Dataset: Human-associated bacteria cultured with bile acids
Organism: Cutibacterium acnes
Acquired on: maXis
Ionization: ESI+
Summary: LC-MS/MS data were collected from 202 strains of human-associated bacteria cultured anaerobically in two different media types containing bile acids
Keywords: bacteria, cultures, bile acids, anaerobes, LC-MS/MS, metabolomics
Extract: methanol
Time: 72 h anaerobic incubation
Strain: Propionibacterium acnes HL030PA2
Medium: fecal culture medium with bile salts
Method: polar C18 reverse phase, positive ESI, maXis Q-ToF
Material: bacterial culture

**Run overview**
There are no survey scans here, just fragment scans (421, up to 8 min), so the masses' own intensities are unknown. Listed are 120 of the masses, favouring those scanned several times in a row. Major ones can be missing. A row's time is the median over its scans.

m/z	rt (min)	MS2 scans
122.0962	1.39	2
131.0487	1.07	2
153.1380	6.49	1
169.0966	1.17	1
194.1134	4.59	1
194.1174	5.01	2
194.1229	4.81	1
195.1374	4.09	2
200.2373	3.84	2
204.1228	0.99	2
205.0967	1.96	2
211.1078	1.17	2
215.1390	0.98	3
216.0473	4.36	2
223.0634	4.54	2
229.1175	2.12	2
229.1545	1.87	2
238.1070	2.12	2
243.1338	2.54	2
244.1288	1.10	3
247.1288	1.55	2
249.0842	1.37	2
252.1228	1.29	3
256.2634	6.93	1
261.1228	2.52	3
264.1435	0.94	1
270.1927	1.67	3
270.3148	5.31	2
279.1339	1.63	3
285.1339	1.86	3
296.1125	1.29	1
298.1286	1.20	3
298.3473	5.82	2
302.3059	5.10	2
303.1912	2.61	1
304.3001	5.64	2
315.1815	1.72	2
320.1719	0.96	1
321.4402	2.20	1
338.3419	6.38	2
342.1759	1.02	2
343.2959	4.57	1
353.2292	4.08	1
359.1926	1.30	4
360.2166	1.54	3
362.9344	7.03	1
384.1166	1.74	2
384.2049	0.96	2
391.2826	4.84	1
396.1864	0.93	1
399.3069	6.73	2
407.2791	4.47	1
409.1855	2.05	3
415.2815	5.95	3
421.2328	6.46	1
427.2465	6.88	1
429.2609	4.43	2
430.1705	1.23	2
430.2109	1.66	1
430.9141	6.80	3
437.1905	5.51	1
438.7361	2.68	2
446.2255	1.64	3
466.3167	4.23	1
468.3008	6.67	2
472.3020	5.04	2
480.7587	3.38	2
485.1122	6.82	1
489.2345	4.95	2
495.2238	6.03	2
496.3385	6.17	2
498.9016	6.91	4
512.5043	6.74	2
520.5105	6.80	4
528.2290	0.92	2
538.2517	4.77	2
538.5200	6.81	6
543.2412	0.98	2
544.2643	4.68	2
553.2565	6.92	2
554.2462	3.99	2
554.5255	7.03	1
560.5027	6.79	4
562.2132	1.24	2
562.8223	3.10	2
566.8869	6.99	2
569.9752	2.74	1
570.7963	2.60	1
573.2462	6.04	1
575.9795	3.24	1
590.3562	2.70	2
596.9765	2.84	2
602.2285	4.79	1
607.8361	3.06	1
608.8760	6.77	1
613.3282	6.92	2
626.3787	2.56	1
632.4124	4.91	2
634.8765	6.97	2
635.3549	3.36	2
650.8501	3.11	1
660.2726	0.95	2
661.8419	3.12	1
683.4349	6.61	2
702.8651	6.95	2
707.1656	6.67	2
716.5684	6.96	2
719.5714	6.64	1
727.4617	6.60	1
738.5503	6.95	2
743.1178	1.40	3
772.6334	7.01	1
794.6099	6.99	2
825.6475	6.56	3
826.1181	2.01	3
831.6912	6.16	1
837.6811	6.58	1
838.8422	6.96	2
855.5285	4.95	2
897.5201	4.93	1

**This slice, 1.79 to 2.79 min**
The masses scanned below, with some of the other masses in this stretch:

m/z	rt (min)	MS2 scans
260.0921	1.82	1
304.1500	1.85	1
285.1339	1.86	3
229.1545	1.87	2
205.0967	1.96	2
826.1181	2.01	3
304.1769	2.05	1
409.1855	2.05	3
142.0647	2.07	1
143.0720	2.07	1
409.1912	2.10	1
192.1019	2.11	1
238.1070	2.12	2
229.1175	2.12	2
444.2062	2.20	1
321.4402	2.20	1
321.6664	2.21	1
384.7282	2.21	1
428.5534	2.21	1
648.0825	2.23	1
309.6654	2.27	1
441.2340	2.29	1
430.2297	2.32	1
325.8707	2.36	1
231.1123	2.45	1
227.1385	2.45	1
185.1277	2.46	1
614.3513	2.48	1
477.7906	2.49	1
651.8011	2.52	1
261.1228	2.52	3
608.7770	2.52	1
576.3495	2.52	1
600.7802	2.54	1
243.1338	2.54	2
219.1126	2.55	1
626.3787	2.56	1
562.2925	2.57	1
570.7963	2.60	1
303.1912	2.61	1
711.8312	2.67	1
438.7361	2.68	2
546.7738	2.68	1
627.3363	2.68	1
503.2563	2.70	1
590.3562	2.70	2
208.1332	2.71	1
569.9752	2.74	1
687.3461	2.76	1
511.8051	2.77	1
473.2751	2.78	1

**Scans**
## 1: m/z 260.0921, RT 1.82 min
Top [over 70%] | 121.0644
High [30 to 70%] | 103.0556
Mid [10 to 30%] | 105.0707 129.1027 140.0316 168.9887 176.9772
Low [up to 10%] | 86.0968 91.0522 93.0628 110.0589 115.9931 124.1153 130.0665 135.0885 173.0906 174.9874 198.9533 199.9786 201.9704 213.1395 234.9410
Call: Ion formula probably C14H14NO4+.

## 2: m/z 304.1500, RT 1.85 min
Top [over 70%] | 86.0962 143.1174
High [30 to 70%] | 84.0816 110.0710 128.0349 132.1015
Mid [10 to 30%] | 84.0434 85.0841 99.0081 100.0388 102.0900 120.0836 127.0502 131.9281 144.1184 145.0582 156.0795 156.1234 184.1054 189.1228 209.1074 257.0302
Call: Ion formula probably C12H22N3O6+. Confidence 0.87.
Peaks: 84.0434 C4H6NO+; 86.0962 C5H12N+; 99.0081 C4H3O3+; 100.0388 C4H6NO2+; 102.0900 C5H12NO+; 110.0710 C5H8N3+; 127.0502 C5H7N2O2+; 132.1015 C6H14NO2+; 143.1174 C7H15N2O+; 156.0795 C11H10N+; 189.1228 C8H17N2O3+
Structure candidates for C12H21N3O6 [M+H]+, most likely first: Asp-Gly-Ile, CCC(C)C(NC(=O)CNC(=O)C(N)CC(=O)O)C(=O)O: 0.16; Asp-Gly-Leu, CC(C)CC(NC(=O)CNC(=O)C(N)CC(=O)O)C(=O)O: 0.15; Gly-Asp-Ile, CCC(C)C(NC(=O)C(CC(=O)O)NC(=O)CN)C(=O)O: 0.08; Gly-Ile-Asp, CCC(C)C(NC(=O)CN)C(=O)NC(CC(=O)O)C(=O)O: 0.03; something else: 0.58

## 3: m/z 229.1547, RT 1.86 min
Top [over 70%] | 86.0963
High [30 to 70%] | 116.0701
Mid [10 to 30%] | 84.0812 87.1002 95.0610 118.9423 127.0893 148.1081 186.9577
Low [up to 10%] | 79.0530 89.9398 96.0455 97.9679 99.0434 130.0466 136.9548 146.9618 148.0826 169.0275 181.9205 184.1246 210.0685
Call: C11H21N2O3+; most likely C11H20N2O3 as [M+H]+. No structure assigned. Confidence 0.78.
Peaks: 79.0530 C6H7+; 84.0812 C5H10N+; 86.0963 C5H12N+; 95.0610 C5H7N2+; 99.0434 C5H7O2+; 116.0701 C5H10NO2+

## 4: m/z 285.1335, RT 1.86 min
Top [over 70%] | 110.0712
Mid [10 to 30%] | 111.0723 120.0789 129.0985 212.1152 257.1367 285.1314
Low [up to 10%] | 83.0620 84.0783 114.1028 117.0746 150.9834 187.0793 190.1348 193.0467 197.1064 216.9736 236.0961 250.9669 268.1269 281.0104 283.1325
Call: Ion formula probably C15H17N4O2+. This scan alone may not settle the call. Confidence 0.74.
Peaks: 110.0712 C5H8N3+; 114.1028 C5H12N3+; 197.1064 C13H13N2+ loss of C2H4N2O2; 285.1314 precursor
Structure candidates for C15H16N4O2 [M+H]+, most likely first: CYCLO(-HIS-PHE), O=C1NC(Cc2cnc[nH]2)C(=O)NC1Cc1ccccc1: 0.22; something else: 0.78

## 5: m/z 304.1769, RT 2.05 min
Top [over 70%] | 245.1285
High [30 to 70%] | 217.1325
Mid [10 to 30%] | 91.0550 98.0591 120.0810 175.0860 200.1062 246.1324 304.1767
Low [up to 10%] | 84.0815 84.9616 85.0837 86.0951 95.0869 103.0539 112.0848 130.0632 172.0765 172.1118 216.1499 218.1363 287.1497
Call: [M+H]+ of C15H21N5O2; probably N=C(N)NCCCC1NC(=O)C(Cc2ccccc2)NC1=O or a near isomer. Confidence 0.73.
Peaks: 84.0815 C5H10N+; 98.0591 C5H8NO+; 120.0810 C8H10N+; 172.1118 C12H14N+; 175.0860 C10H11N2O+; 200.1062 C13H14NO+; 217.1325 C13H17N2O+ loss of C2H5N3O; 245.1285 C14H17N2O2+ loss of CH5N3; 304.1767 precursor

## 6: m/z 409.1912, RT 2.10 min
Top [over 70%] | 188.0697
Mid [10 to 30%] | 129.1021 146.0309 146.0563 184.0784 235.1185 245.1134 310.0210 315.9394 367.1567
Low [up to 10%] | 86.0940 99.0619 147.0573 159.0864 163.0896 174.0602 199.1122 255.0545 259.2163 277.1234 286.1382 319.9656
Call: Ion formula probably C22H30KN2O3+. This scan alone may not settle the call. Confidence 0.71.
Peaks: 129.1021 C6H13N2O+; 147.0573 C8H12K+; 188.0697 C11H10NO2+; 235.1185 C13H17NO3+•; 259.2163 C17H27N2+

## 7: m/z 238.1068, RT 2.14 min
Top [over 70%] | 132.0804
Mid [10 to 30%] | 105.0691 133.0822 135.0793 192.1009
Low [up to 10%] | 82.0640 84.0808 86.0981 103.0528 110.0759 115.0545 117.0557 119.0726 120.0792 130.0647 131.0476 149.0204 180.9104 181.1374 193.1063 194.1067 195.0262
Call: Tentatively 2-[(2-methoxyacetyl)amino]-3-phenylpropanoic acid, COCC(=O)NC(Cc1ccccc1)C(=O)O or a related isomer (C12H15NO4, [M+H]+). Confidence 0.51.
Peaks: 82.0640 C5H8N+; 84.0808 C5H10N+; 105.0691 C8H9+; 115.0545 C9H7+; 130.0647 C9H8N+; 132.0804 C9H10N+; 135.0793 C9H11O+; 192.1009 C11H14NO2+ loss of CH2O2
Structure candidates for C12H15NO4 [M+H]+, most likely first: 2-[(2-methoxyacetyl)amino]-3-phenylpropanoic acid, COCC(=O)NC(Cc1ccccc1)C(=O)O: 0.34; N-lactoyl-phenylalanine, CC(O)C(=O)NC(Cc1ccccc1)C(=O)O: 0.05; something else: 0.61

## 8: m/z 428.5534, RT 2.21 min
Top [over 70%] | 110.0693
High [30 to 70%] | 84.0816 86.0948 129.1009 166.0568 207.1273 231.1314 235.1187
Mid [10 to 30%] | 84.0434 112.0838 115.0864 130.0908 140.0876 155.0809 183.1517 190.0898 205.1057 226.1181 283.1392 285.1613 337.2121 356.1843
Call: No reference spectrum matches. Formula: undetermined. By mass alone: 115.0864 C5H11N2O+, 84.0434 C4H6NO+. Possible markers: 84.0434 (glutamate or glutamine fragment).

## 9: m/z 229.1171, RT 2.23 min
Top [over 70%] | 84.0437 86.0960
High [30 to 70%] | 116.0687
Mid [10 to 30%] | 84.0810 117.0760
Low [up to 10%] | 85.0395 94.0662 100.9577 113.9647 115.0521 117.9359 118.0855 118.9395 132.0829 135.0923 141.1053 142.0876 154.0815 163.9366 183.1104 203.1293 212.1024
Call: The ion is C10H17N2O4+. This scan alone may not settle the call. Confidence 0.97.
Peaks: 84.0437 C4H6NO+; 84.0810 C5H10N+; 85.0395 C3H5N2O+; 86.0960 C5H12N+; 118.0855 C5H12NO2+
Structure candidates for C10H16N2O4 [M+H]+, most likely first: 3-(3,6-dioxo-5-propan-2-ylpiperazin-2-yl)propanoic acid, CC(C)C1NC(=O)C(CCC(=O)O)NC1=O: 0.17; Pyroglutamylvaline, CC(C)C(NC(=O)C1CCC(=O)N1)C(=O)O: 0.12; something else: 0.71

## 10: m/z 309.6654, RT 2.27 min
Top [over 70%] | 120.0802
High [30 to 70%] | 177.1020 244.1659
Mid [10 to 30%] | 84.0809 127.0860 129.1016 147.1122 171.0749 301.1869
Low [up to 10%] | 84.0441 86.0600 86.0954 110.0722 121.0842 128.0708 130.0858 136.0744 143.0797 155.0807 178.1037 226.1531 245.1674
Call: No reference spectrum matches. Formula: undetermined. By mass alone: 86.0600 C4H8NO+, 84.0809 C5H10N+. Possible markers: 84.0809 (lysine or pipecolate immonium).

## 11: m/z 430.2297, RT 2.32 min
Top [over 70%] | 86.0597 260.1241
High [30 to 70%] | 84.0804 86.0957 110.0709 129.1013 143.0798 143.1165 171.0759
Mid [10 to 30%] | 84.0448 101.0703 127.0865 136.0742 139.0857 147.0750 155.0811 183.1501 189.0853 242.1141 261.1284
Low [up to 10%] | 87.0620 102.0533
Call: Ion formula probably C18H32N5O7+. Confidence 0.58.
Peaks: 84.0448 C4H6NO+; 84.0804 C5H10N+; 86.0597 C4H8NO+; 86.0957 C5H12N+; 101.0703 C4H9N2O+; 110.0709 C5H8N3+; 127.0865 C6H11N2O+; 129.1013 C6H13N2O+; 136.0742 C6H8N4+•; 139.0857 C7H11N2O+; 143.1165 C7H15N2O+; 155.0811 C7H11N2O2+; 171.0759 C7H11N2O3+; 242.1141 C12H18O5+•; 260.1241 C10H18N3O5+

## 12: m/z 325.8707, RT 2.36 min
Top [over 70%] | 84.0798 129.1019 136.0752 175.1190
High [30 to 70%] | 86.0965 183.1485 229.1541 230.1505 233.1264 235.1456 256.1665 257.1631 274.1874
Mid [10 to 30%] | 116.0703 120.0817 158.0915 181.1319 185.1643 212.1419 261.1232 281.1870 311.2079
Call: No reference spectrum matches. Formula: undetermined. By mass alone: 116.0703 C5H10NO2+, 86.0965 C5H12N+, 84.0798 C5H10N+. Possible markers: 86.0965 (leucine or isoleucine immonium), 84.0798 (lysine or pipecolate immonium).

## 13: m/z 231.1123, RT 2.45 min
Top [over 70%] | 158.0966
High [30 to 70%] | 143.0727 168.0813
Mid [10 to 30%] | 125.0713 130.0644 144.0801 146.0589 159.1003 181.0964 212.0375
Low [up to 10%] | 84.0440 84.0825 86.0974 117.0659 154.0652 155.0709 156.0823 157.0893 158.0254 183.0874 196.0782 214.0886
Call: [M+H]+ of C13H14N2O2, probably Tetrahydroharman-3-carboxylic acid, CC1NC(C(=O)O)Cc2c1[nH]c1ccccc21. Confidence 0.70.
Peaks: 84.0440 C4H6NO+; 117.0659 C4H9N2O2+; 125.0713 C6H9N2O+; 130.0644 C9H8N+ indolylmethyl (quinolinium); 143.0727 C10H9N+•; 144.0801 C10H10N+ loss of C3H5NO2; 146.0589 C9H8NO+ loss of C4H7NO; 154.0652 C11H8N+ loss of C2H7NO2; 158.0966 C11H12N+ loss of C2H3NO2; 181.0964 C9H13N2O2+ loss of C4H2
Structure candidates for C13H14N2O2 [M+H]+, most likely first: Tetrahydroharman-3-carboxylic acid, CC1NC(C(=O)O)Cc2c1[nH]c1ccccc21: 0.70; CC1c2c([nH]c3ccccc23)CNC1C(=O)O: 0.04; something else: 0.26

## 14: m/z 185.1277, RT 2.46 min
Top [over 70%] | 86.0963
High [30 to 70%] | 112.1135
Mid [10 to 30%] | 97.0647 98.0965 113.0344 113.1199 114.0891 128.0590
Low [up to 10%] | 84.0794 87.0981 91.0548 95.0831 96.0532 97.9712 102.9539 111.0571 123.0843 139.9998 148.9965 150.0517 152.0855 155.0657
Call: Ion formula probably C9H17N2O2+. Confidence 0.52.
Peaks: 86.0963 C5H12N+ loss of C4H5NO2; 91.0548 C7H7+; 97.0647 C6H9O+ loss of C3H8N2O; 98.0965 C6H12N+ loss of C3H5NO2; 113.0344 C4H5N2O2+ loss of C5H12

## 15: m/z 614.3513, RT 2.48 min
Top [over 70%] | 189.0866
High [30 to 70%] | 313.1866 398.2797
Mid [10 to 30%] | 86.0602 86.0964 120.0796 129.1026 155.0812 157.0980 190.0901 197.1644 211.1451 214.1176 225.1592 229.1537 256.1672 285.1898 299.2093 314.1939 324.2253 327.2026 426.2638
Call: C27H48N7O9+; most likely C27H47N7O9 as [M+H]+. No structure assigned. Confidence 0.86.
Peaks: 86.0602 C4H8NO+; 86.0964 C5H12N+; 120.0796 C8H10N+; 129.1026 C6H13N2O+; 155.0812 C7H11N2O2+; 189.0866 C7H13N2O4+; 197.1644 C11H21N2O+; 214.1176 C9H16N3O3+; 225.1592 C12H21N2O2+; 229.1537 C11H21N2O3+; 313.1866 C14H25N4O4+; 327.2026 C15H27N4O4+; 398.2797 C24H36N3O2+

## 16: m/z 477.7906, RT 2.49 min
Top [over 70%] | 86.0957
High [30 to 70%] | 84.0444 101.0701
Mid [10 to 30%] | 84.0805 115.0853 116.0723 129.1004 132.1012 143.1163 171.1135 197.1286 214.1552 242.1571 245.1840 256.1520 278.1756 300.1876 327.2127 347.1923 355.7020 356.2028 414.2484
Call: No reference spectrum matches. Formula: undetermined. By mass alone: 101.0701 C4H9N2O+, 86.0957 C5H12N+, 84.0805 C5H10N+, 84.0444 C4H6NO+. Possible markers: 86.0957 (leucine or isoleucine immonium), 84.0805 (lysine or pipecolate immonium), 84.0444 (glutamate or glutamine fragment).

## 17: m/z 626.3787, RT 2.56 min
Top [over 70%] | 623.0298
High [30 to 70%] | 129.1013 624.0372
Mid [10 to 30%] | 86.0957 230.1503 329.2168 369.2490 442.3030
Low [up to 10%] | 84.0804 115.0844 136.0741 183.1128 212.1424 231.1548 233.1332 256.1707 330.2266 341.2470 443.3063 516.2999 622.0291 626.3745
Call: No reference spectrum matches. Formula: undetermined. By mass alone: 86.0957 C5H12N+, 84.0804 C5H10N+.

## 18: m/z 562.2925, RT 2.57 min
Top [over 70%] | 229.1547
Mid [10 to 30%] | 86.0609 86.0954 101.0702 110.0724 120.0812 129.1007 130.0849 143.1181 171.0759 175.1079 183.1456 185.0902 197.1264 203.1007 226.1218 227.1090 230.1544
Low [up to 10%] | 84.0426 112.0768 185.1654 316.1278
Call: C24H44N5O8S+; most likely C24H43N5O8S as [M+H]+. No structure assigned. This scan alone may not settle the call. Confidence 0.88.
Peaks: 86.0954 C5H12N+; 101.0702 C4H9N2O+; 120.0812 C8H10N+; 143.1181 C7H15N2O+; 171.0759 C7H11N2O3+; 175.1079 C7H15N2O3+; 185.0902 C6H11N5O2+•; 197.1264 C8H15N5O+•; 227.1090 C12H19O2S+; 229.1547 C11H21N2O3+; 230.1544 C15H20NO+; 316.1278 C8H22N5O6S+

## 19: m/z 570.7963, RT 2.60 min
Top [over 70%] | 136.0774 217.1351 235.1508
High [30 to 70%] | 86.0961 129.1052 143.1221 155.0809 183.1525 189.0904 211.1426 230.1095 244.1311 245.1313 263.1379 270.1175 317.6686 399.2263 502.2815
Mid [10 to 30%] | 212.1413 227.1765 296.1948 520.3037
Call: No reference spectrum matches. Formula: undetermined. By mass alone: 86.0961 C5H12N+. Possible markers: 86.0961 (leucine or isoleucine immonium).

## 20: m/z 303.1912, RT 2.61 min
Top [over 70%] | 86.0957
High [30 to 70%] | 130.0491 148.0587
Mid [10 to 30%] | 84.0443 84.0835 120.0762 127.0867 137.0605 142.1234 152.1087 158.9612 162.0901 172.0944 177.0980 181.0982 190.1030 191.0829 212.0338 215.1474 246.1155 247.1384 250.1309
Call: Ion formula probably C14H27N2O5+. This scan alone may not settle the call. Some main peaks are unassigned, so the spectrum may be mixed.

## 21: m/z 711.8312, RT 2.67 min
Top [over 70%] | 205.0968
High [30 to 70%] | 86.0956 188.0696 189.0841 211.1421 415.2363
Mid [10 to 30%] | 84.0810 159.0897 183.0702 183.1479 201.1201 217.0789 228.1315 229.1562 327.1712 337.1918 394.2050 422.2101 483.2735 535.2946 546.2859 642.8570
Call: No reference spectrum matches. Formula: undetermined. By mass alone: 86.0956 C5H12N+, 84.0810 C5H10N+. Possible markers: 86.0956 (leucine or isoleucine immonium), 84.0810 (lysine or pipecolate immonium).

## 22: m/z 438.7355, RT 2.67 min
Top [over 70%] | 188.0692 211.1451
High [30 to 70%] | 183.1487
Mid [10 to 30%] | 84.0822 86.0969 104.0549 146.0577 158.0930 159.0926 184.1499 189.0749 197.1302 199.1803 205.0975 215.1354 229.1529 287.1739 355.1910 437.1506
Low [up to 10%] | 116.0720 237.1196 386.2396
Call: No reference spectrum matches. Formula: undetermined. By mass alone: 86.0969 C5H12N+. Possible markers: 86.0969 (leucine or isoleucine immonium).

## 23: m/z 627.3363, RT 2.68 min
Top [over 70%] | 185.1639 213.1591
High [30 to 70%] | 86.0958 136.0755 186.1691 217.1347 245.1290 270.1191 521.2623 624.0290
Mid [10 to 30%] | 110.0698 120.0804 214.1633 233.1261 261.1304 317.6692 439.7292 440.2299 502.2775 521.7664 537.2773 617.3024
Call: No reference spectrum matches. Formula: undetermined. By mass alone: 136.0755 C8H10NO+, 120.0804 C8H10N+, 86.0958 C5H12N+. Possible markers: 136.0755 (tyrosine immonium), 120.0804 (phenylalanine immonium), 86.0958 (leucine or isoleucine immonium).

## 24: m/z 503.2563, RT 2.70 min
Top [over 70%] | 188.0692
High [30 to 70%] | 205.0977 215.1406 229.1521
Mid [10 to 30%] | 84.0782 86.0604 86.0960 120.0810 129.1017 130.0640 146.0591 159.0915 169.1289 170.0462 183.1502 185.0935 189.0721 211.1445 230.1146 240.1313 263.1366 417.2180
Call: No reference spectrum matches. Formula: undetermined. By mass alone: 159.0915 C10H11N2+, 130.0640 C9H8N+, 120.0810 C8H10N+, 86.0960 C5H12N+, 86.0604 C4H8NO+. Possible markers: 159.0915 (tryptophan immonium), 86.0960 (leucine or isoleucine immonium).

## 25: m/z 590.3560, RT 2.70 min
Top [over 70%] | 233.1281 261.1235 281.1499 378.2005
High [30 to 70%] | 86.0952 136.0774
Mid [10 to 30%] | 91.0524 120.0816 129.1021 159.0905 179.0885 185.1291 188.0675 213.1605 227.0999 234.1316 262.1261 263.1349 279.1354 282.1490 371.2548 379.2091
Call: C30H48N5O7+; most likely C30H47N5O7 as [M+H]+. No structure assigned. Confidence 0.84.
Peaks: 86.0952 C5H12N+; 129.1021 C6H13N2O+; 159.0905 C10H11N2+; 233.1281 C13H17N2O2+; 261.1235 C14H17N2O3+; 263.1349 C9H19N4O5+; 279.1354 C17H17N3O+•; 281.1499 C14H21N2O4+; 282.1490 C18H20NO2+; 371.2548 C22H33N3O2+•; 378.2005 C19H28N3O5+; 379.2091 C21H31O6+

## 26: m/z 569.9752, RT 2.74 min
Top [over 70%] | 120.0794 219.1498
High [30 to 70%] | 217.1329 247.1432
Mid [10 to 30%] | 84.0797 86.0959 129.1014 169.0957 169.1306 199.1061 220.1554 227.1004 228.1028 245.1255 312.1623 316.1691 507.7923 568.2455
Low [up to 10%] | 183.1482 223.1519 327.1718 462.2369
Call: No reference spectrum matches. Formula: undetermined. By mass alone: 86.0959 C5H12N+, 84.0797 C5H10N+. Possible markers: 86.0959 (leucine or isoleucine immonium).

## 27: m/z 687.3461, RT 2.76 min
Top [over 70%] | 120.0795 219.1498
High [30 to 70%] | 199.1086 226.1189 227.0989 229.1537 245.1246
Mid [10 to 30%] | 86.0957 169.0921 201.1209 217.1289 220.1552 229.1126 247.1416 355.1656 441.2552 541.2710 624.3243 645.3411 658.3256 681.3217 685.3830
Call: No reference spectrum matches. Formula: undetermined. By mass alone: 120.0795 C8H10N+, 86.0957 C5H12N+. Possible markers: 120.0795 (phenylalanine immonium), 86.0957 (leucine or isoleucine immonium).

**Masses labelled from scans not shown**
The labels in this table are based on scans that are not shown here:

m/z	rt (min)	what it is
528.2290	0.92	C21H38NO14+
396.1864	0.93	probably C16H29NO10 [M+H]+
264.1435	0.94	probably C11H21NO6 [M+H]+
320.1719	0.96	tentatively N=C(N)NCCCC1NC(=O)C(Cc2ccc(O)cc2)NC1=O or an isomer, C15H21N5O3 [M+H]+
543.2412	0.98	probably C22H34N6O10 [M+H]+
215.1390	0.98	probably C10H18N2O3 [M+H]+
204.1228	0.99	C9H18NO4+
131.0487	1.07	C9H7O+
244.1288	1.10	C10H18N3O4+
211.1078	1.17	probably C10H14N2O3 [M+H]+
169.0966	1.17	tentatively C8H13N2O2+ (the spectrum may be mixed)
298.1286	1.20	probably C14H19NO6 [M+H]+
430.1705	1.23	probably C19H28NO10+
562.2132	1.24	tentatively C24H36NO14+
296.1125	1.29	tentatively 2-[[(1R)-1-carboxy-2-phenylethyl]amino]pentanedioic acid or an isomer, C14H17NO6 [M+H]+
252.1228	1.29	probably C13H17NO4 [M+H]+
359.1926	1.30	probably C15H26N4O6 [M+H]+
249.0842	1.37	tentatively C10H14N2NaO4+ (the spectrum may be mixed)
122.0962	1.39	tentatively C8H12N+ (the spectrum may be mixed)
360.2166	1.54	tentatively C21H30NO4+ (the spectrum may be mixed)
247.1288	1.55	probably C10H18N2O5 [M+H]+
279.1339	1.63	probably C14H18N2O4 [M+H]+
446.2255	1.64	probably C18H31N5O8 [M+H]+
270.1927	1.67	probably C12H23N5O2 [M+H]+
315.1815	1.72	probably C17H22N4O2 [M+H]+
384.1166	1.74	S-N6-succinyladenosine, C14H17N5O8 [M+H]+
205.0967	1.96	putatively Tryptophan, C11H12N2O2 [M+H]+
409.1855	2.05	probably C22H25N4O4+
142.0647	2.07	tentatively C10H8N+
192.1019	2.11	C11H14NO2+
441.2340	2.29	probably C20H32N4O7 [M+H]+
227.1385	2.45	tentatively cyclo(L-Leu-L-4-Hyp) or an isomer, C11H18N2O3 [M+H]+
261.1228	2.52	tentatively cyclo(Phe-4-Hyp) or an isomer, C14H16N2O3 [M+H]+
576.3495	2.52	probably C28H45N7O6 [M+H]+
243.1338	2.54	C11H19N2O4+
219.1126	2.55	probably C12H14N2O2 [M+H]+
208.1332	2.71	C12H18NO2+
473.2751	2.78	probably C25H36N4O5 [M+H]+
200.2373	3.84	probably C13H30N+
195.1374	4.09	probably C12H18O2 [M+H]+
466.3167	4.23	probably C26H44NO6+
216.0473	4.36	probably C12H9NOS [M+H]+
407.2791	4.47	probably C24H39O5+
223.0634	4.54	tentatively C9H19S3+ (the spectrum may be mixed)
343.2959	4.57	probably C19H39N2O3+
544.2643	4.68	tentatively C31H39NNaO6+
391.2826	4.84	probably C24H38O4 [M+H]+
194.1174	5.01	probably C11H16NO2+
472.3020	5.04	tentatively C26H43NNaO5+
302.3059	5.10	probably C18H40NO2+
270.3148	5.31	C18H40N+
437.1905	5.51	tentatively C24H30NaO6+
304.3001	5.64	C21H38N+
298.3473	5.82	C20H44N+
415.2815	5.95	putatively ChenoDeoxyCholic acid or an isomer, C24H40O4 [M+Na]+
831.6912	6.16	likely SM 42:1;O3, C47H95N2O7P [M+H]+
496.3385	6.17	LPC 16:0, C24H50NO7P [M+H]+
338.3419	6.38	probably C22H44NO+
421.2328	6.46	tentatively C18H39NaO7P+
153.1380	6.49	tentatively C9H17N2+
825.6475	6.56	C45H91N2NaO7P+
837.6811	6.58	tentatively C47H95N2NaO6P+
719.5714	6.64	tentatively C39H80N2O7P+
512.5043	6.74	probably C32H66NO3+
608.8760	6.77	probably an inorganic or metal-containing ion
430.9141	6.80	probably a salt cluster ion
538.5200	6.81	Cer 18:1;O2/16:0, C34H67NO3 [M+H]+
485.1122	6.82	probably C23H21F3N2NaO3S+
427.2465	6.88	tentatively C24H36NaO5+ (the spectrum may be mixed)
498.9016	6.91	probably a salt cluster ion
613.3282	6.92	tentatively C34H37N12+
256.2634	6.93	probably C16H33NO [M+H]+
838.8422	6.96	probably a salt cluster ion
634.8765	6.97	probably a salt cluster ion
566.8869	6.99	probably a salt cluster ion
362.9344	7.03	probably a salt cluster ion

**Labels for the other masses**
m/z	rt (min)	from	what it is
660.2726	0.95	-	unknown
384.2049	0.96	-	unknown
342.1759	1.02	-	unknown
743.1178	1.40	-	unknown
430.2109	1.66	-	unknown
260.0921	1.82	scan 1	tentatively C14H14NO4+
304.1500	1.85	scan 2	tentatively C12H22N3O6+
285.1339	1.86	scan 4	tentatively C15H17N4O2+
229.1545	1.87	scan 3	probably C11H20N2O3 [M+H]+
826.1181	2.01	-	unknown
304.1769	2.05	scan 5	likely N=C(N)NCCCC1NC(=O)C(Cc2ccccc2)NC1=O or an isomer, C15H21N5O2 [M+H]+
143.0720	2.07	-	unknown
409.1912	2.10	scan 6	tentatively C22H30KN2O3+
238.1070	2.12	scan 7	tentatively 2-[(2-methoxyacetyl)amino]-3-phenylpropanoic acid or an isomer, C12H15NO4 [M+H]+
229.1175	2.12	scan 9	probably C10H17N2O4+
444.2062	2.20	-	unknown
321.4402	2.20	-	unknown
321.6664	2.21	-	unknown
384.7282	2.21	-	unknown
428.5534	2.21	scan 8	unknown
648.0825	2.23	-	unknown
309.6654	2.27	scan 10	unknown
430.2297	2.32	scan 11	tentatively C18H32N5O7+
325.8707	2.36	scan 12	unknown
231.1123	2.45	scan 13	likely Tetrahydroharman-3-carboxylic acid, C13H14N2O2 [M+H]+
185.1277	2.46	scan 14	tentatively C9H17N2O2+
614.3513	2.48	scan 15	probably C27H47N7O9 [M+H]+
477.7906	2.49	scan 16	unknown
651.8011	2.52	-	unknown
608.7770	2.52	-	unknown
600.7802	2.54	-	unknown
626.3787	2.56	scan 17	unknown
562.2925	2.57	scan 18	probably C24H43N5O8S [M+H]+
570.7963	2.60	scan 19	unknown
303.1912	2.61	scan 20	tentatively C14H27N2O5+ (the spectrum may be mixed)
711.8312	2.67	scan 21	unknown
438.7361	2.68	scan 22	unknown
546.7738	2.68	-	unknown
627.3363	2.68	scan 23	unknown
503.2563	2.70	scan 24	unknown
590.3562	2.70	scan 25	probably C30H47N5O7 [M+H]+
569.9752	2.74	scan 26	unknown
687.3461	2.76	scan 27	unknown
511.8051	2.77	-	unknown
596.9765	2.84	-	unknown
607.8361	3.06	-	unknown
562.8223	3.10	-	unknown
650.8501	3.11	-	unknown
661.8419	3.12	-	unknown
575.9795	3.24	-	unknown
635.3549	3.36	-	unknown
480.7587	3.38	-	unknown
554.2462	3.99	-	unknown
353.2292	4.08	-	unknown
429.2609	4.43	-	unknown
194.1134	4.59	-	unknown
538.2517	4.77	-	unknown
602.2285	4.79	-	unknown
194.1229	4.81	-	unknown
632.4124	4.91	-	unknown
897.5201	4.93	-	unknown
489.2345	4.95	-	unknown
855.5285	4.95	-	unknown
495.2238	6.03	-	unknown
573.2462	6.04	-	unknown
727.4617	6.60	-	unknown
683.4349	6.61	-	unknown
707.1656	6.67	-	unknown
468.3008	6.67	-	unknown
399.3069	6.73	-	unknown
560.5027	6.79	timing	probably [M+Na]+ of the molecule that gives 538.5200 (Cer 18:1;O2/16:0)
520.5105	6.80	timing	probably [M+H-H2O]+ of the molecule that gives 538.5200 (Cer 18:1;O2/16:0)
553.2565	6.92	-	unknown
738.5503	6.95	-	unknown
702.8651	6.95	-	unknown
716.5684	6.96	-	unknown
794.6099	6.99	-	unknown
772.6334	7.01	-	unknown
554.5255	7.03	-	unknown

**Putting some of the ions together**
- At 6.81 min, 3 masses probably come from one molecule, Cer 18:1;O2/16:0 (C34H67NO3): 538.5200 [M+H]+, 560.5027 [M+Na]+ and 520.5105 [M+H-H2O]+.